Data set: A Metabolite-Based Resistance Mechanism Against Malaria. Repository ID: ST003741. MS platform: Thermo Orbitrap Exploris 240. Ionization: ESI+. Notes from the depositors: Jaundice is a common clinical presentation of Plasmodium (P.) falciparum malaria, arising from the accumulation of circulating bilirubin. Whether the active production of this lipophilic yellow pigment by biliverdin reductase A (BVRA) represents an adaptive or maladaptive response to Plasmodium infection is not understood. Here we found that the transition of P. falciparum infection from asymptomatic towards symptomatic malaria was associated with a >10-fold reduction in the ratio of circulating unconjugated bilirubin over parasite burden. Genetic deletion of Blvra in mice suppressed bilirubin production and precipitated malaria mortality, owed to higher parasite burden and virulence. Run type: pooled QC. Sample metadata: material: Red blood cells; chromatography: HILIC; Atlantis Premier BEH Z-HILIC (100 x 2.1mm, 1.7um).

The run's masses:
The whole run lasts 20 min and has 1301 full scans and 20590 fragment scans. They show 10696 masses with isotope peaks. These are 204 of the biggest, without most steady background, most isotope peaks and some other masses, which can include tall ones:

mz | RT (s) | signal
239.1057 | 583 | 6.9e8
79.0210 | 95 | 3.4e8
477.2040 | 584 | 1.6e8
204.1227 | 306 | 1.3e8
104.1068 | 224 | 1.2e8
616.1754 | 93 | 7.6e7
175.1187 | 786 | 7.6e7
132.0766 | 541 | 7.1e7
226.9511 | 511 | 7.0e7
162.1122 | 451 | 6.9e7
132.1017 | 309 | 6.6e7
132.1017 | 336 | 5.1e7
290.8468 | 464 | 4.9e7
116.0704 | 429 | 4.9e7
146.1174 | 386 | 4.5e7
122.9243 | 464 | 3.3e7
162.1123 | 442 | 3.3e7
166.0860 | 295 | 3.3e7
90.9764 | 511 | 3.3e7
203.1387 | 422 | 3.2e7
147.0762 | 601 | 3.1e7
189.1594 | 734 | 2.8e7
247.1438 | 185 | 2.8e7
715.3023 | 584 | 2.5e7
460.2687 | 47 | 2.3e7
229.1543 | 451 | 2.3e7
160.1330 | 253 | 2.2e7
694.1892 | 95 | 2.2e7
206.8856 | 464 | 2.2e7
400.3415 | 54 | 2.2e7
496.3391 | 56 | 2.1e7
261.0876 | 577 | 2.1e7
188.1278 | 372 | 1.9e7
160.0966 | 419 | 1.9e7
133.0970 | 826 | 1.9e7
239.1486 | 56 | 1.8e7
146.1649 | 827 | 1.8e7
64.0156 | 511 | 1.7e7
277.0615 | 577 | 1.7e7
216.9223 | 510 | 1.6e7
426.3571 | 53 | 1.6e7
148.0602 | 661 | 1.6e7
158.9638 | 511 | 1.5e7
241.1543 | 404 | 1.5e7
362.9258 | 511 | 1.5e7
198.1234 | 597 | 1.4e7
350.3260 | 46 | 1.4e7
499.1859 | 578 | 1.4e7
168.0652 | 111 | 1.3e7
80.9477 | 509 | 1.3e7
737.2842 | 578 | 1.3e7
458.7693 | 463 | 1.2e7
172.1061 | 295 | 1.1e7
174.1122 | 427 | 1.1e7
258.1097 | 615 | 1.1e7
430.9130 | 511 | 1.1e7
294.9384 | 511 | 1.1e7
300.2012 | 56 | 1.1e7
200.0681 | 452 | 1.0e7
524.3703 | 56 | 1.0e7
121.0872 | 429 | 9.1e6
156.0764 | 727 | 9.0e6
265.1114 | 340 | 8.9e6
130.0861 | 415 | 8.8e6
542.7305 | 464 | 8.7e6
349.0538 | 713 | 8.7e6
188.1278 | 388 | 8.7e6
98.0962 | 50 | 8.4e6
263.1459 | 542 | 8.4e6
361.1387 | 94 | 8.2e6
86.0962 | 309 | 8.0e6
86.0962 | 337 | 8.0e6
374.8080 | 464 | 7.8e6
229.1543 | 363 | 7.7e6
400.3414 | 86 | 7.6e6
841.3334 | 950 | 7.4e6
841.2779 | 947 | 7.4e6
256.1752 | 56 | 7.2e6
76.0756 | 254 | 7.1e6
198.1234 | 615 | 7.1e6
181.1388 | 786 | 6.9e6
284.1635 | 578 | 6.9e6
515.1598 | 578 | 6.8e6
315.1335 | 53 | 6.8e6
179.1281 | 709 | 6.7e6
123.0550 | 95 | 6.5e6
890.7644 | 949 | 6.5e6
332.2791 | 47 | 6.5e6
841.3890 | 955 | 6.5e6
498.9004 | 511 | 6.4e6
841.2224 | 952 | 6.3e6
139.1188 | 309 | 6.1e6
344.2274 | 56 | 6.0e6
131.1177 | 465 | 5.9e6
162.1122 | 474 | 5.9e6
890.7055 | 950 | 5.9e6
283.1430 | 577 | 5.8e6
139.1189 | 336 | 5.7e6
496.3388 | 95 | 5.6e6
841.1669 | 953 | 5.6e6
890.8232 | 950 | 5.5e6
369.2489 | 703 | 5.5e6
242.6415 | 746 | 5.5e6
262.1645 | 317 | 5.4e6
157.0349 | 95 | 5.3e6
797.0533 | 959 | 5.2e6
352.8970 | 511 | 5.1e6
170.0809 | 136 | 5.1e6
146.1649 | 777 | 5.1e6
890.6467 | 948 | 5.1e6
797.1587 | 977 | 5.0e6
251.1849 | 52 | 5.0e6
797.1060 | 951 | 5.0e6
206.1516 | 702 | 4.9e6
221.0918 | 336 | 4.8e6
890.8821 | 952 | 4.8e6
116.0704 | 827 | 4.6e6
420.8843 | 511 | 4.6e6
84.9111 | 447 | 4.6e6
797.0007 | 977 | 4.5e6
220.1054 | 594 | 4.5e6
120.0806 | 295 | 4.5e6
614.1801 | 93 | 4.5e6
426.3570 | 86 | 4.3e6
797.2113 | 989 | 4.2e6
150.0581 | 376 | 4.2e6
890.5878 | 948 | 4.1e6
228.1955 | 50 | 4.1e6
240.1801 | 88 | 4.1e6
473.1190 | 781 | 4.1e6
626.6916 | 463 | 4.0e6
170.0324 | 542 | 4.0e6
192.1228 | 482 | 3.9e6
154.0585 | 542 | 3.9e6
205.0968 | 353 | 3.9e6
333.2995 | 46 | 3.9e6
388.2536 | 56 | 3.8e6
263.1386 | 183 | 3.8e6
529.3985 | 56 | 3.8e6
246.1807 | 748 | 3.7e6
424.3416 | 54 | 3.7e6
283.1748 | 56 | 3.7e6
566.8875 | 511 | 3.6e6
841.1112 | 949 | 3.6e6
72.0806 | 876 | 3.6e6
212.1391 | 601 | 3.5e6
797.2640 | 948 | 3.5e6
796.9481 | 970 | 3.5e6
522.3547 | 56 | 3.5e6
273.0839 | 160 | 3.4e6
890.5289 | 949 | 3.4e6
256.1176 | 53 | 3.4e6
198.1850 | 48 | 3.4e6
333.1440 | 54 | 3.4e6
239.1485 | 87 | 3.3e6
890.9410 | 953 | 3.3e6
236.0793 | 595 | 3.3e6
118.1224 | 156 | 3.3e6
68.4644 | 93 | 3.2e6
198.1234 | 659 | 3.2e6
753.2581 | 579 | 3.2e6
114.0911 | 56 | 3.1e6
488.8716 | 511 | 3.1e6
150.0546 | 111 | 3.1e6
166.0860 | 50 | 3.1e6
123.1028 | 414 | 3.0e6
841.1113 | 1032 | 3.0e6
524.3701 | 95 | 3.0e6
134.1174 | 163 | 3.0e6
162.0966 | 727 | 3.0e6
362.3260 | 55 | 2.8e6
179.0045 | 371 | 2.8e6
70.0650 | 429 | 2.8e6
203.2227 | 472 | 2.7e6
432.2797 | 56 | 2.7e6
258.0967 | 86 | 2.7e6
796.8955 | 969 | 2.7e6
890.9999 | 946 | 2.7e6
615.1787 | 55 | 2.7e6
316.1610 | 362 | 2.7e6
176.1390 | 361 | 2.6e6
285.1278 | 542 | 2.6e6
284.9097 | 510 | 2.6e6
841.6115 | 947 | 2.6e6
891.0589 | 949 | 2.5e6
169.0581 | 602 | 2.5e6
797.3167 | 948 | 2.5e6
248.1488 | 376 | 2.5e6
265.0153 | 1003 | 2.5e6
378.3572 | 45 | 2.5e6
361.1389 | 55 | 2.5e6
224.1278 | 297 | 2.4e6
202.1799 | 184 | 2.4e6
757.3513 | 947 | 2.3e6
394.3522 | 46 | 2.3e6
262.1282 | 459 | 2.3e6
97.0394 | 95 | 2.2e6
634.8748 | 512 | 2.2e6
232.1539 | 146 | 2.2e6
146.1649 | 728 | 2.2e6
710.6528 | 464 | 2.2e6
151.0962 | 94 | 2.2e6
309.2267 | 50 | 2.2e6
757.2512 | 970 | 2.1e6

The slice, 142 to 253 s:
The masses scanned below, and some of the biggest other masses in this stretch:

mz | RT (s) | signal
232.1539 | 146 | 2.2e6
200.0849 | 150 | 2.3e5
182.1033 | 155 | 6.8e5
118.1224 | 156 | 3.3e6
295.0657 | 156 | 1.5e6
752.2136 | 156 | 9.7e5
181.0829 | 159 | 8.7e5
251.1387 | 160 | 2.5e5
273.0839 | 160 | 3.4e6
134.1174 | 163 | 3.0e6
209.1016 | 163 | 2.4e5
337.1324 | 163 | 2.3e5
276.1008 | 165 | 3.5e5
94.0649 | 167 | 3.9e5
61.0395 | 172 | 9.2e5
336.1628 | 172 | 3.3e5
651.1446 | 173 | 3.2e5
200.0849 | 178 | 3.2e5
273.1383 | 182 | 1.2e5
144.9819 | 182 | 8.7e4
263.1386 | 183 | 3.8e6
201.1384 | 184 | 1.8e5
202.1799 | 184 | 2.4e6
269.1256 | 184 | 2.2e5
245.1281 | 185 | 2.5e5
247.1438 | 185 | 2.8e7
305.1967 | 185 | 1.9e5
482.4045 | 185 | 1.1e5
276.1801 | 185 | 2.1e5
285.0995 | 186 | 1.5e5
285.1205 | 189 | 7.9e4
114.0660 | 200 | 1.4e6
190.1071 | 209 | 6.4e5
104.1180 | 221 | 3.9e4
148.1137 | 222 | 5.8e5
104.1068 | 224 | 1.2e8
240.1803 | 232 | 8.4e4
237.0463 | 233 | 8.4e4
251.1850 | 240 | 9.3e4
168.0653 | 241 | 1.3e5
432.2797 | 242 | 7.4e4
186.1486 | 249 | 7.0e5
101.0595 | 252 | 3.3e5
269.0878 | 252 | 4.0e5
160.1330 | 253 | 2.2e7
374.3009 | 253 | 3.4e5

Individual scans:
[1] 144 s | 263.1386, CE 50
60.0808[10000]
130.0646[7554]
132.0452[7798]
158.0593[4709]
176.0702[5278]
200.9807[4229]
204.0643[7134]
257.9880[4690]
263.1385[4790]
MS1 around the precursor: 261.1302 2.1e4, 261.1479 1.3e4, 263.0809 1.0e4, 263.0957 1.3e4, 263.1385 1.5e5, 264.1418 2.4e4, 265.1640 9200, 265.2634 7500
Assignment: Assigned product ions: 132.0452 C8H6NO+, 130.0646 C9H8N+, 60.0808 C3H10N+. Ion formula C14H19N2O3+; adduct and structure open.

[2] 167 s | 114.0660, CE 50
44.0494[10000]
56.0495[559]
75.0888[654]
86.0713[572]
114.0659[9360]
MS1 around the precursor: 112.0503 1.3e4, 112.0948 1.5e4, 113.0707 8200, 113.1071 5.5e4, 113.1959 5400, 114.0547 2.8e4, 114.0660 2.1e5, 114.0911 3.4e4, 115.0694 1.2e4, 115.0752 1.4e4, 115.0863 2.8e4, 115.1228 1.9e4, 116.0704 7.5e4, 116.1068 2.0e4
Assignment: Fragment formulas: 86.0713 C3H8N3+, 56.0495 C3H6N+, 44.0494 C2H6N+. Likely formula C4H7N3O ([M+H]+, ion C4H8N3O+).

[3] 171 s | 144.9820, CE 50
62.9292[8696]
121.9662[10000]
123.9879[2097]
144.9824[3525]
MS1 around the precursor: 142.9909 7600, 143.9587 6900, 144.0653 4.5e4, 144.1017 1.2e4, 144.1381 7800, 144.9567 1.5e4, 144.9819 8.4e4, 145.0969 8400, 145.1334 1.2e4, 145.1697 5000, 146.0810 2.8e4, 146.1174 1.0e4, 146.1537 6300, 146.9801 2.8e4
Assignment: Likely inorganic or metal-containing ion.

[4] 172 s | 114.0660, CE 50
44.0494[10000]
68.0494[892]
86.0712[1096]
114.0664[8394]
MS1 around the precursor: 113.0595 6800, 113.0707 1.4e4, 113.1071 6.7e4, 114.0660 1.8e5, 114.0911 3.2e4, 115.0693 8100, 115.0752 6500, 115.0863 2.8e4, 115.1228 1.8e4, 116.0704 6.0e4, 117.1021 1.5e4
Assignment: Fragments: 86.0712 C3H8N3+, 44.0494 C2H6N+. [M+H]+ of C4H7N3O, probably Creatinine, CN1CC(=O)NC1=N. Likely class: Carboxylic acids and derivatives.
Chance of each structure for C4H7N3O [M+H]+:
- Creatinine, CN1CC(=O)NC1=N: 0.84
- other: 0.16

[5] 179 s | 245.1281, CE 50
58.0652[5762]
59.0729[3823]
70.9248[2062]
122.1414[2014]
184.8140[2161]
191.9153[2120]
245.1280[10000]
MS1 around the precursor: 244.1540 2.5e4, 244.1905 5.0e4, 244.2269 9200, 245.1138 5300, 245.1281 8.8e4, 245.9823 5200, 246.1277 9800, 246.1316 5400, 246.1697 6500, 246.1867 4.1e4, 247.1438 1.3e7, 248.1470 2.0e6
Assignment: Ion formula C14H17N2O2+; adduct and structure open. This scan alone may not settle the call.

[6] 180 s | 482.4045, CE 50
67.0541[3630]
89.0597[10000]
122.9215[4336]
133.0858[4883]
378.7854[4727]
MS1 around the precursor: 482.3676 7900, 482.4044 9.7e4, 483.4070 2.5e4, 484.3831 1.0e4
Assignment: Likely formula C25H52O7 ([M+NH4]+, ion C25H56NO7+). This scan alone may not settle the call.
Chance of each structure for C25H52O7 [M+NH4]+:
- CCCCCCCCCCCCCOCCOCCOCCOCCOCCOCCO: 0.23
- CC(C)CCCCCCCCCCOCCOCCOCCOCCOCCOCCO: 0.04
- other: 0.73

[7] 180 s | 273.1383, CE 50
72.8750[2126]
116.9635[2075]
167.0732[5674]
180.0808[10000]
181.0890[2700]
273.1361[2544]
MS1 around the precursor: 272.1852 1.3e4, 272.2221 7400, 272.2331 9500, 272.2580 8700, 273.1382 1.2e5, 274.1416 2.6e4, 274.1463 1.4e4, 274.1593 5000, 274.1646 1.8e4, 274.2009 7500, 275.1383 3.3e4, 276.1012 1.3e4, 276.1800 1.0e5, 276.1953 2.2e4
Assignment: Tentative composition C19H17N2+.
Chance of each structure for C19H16N2 [M+H]+:
- N,N'-diphenylbenzenecarboximidamide, c1ccc(N=C(Nc2ccccc2)c2ccccc2)cc1: 0.09
- N-(benzhydrylideneamino)aniline, c1ccc(NN=C(c2ccccc2)c2ccccc2)cc1: 0.03
- other: 0.88

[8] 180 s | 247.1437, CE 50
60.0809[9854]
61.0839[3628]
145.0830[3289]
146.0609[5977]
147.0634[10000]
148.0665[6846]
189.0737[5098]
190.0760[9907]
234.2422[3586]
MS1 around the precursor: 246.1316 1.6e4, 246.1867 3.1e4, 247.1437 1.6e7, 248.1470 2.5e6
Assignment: Ion formula C14H19N2O2+; adduct and structure open. This scan alone may not settle the call. Much of the strong signal is not assigned to this ion.

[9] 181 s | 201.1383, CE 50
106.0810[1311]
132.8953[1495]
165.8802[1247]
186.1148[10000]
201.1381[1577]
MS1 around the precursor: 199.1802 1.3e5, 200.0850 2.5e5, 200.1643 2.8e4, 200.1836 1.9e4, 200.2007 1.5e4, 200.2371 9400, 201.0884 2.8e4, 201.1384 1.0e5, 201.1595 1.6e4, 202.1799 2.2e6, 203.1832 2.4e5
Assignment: Likely formula C13H16N2 ([M+H]+, ion C13H17N2+).

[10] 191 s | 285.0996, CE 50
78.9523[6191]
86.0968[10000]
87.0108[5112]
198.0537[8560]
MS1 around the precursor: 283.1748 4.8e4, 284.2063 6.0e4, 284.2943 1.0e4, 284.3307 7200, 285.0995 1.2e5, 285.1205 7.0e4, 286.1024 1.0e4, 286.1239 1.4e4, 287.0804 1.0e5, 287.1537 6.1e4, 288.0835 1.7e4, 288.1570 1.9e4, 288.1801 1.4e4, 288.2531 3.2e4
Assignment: Elutes with scan 8, and together they fit one molecule, C14H18N2O2, as [M+H]+ there and [M+K]+ here. That would make the ion C14H18KN2O2+.

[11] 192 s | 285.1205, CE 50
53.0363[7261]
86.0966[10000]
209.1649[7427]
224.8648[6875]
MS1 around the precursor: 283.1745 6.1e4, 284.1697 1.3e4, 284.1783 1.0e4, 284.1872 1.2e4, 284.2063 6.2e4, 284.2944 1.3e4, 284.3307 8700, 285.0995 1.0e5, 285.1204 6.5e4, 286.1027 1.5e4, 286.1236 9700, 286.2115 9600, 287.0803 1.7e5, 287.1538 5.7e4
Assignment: Ion formula C14H18N2NaO3+; adduct and structure open. This ion alone may not settle the call.

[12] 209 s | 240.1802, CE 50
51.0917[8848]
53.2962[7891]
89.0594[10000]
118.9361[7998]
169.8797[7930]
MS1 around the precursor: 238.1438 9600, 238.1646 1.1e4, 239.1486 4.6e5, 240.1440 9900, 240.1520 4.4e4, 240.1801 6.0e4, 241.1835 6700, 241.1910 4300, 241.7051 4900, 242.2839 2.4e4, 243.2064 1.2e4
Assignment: Tentative composition C10H26NO5+. Much of the strong signal is not assigned to this ion.

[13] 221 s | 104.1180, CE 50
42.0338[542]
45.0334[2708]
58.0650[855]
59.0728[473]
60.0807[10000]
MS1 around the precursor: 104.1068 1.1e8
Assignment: Ion formula C4H14N3+; adduct and structure open. This ion alone may not settle the call.

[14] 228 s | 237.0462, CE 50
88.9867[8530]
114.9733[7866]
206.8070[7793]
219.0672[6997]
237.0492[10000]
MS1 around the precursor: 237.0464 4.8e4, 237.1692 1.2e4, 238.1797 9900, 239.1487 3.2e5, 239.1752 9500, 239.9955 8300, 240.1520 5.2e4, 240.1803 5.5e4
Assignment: Likely inorganic or metal-containing ion.

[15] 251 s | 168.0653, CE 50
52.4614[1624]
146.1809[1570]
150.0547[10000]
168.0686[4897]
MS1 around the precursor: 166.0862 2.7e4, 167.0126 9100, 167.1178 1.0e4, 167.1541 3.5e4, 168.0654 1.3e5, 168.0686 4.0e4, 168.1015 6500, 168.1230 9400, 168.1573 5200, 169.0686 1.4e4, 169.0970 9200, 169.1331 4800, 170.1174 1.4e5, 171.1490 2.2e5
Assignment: Likely formula C8H9NO3 ([M+H]+, ion C8H10NO3+). This scan alone may not settle the call.
Chance of each structure for C8H9NO3 [M+H]+:
- Pyridoxal, Cc1ncc(CO)c(C=O)c1O: 0.26
- other: 0.74

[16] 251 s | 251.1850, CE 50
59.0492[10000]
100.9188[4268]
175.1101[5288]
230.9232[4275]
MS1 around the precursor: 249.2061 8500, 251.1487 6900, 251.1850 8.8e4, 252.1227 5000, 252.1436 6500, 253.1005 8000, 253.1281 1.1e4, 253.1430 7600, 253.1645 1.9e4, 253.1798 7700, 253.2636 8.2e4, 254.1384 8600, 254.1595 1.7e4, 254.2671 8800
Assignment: Tentative composition C12H27O5+. Much of the strong signal is not assigned to this ion.

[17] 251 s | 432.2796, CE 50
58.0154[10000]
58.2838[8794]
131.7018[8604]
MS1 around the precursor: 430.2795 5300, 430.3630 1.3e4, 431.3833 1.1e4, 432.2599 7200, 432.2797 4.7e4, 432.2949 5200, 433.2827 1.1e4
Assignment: Tentative composition C18H42NO10+. This scan alone may not settle the call. Much of the strong signal is not assigned to this ion.

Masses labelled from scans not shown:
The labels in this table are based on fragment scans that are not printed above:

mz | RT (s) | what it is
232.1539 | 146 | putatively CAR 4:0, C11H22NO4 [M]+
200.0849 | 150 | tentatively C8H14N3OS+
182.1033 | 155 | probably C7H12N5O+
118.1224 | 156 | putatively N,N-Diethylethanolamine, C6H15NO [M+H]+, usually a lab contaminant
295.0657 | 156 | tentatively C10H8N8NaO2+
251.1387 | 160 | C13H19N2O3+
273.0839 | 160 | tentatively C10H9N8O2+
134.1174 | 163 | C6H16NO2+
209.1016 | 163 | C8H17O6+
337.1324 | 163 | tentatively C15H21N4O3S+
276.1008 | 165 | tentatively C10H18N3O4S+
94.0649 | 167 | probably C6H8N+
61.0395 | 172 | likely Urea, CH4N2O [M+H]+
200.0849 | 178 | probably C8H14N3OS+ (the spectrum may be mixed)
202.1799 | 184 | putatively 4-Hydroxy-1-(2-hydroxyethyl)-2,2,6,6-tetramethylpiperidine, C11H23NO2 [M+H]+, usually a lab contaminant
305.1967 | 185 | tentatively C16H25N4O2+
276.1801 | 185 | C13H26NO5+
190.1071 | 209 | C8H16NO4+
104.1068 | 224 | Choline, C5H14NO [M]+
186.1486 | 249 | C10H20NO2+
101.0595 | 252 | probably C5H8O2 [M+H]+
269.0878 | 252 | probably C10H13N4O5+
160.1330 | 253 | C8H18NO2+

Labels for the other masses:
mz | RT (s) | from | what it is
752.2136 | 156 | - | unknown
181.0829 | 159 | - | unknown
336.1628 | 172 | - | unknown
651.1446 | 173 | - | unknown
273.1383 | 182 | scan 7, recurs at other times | tentatively C19H17N2+ (perhaps background, or a peak's tail)
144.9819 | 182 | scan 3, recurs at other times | probably an inorganic or metal-containing ion (perhaps background, or a peak's tail)
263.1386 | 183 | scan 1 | C14H19N2O3+
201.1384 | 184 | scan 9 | probably C13H16N2 [M+H]+
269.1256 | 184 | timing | probably [M+Na]+ of the molecule that gives 247.1438 (C14H18N2O2)
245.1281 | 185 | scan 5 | probably C14H17N2O2+
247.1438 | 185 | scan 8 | probably C14H19N2O2+ (the spectrum may be mixed), which with 269.1256 and 285.0995 fits [M+H]+ of C14H18N2O2
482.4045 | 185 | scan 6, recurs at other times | probably C25H52O7 [M+NH4]+ (perhaps background, or a peak's tail)
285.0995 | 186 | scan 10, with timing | probably [M+K]+ of the molecule that gives 247.1438 (C14H18N2O2)
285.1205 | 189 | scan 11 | probably C14H18N2NaO3+
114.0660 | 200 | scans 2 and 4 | likely Creatinine, C4H7N3O [M+H]+
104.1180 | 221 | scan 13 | probably C4H14N3+
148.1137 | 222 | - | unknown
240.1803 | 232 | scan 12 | tentatively C10H26NO5+ (the spectrum may be mixed)
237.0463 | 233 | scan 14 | probably an inorganic or metal-containing ion
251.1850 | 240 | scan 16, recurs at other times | tentatively C12H27O5+ (the spectrum may be mixed) (perhaps background, or a peak's tail)
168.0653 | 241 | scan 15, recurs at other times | probably C8H9NO3 [M+H]+ (perhaps background, or a peak's tail)
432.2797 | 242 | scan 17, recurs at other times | tentatively C18H42NO10+ (the spectrum may be mixed) (perhaps background, or a peak's tail)
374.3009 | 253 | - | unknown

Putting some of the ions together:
- At 185 s, 3 masses probably come from one molecule, C14H18N2O2: 247.1438 [M+H]+, 269.1256 [M+Na]+ and 285.0995 [M+K]+.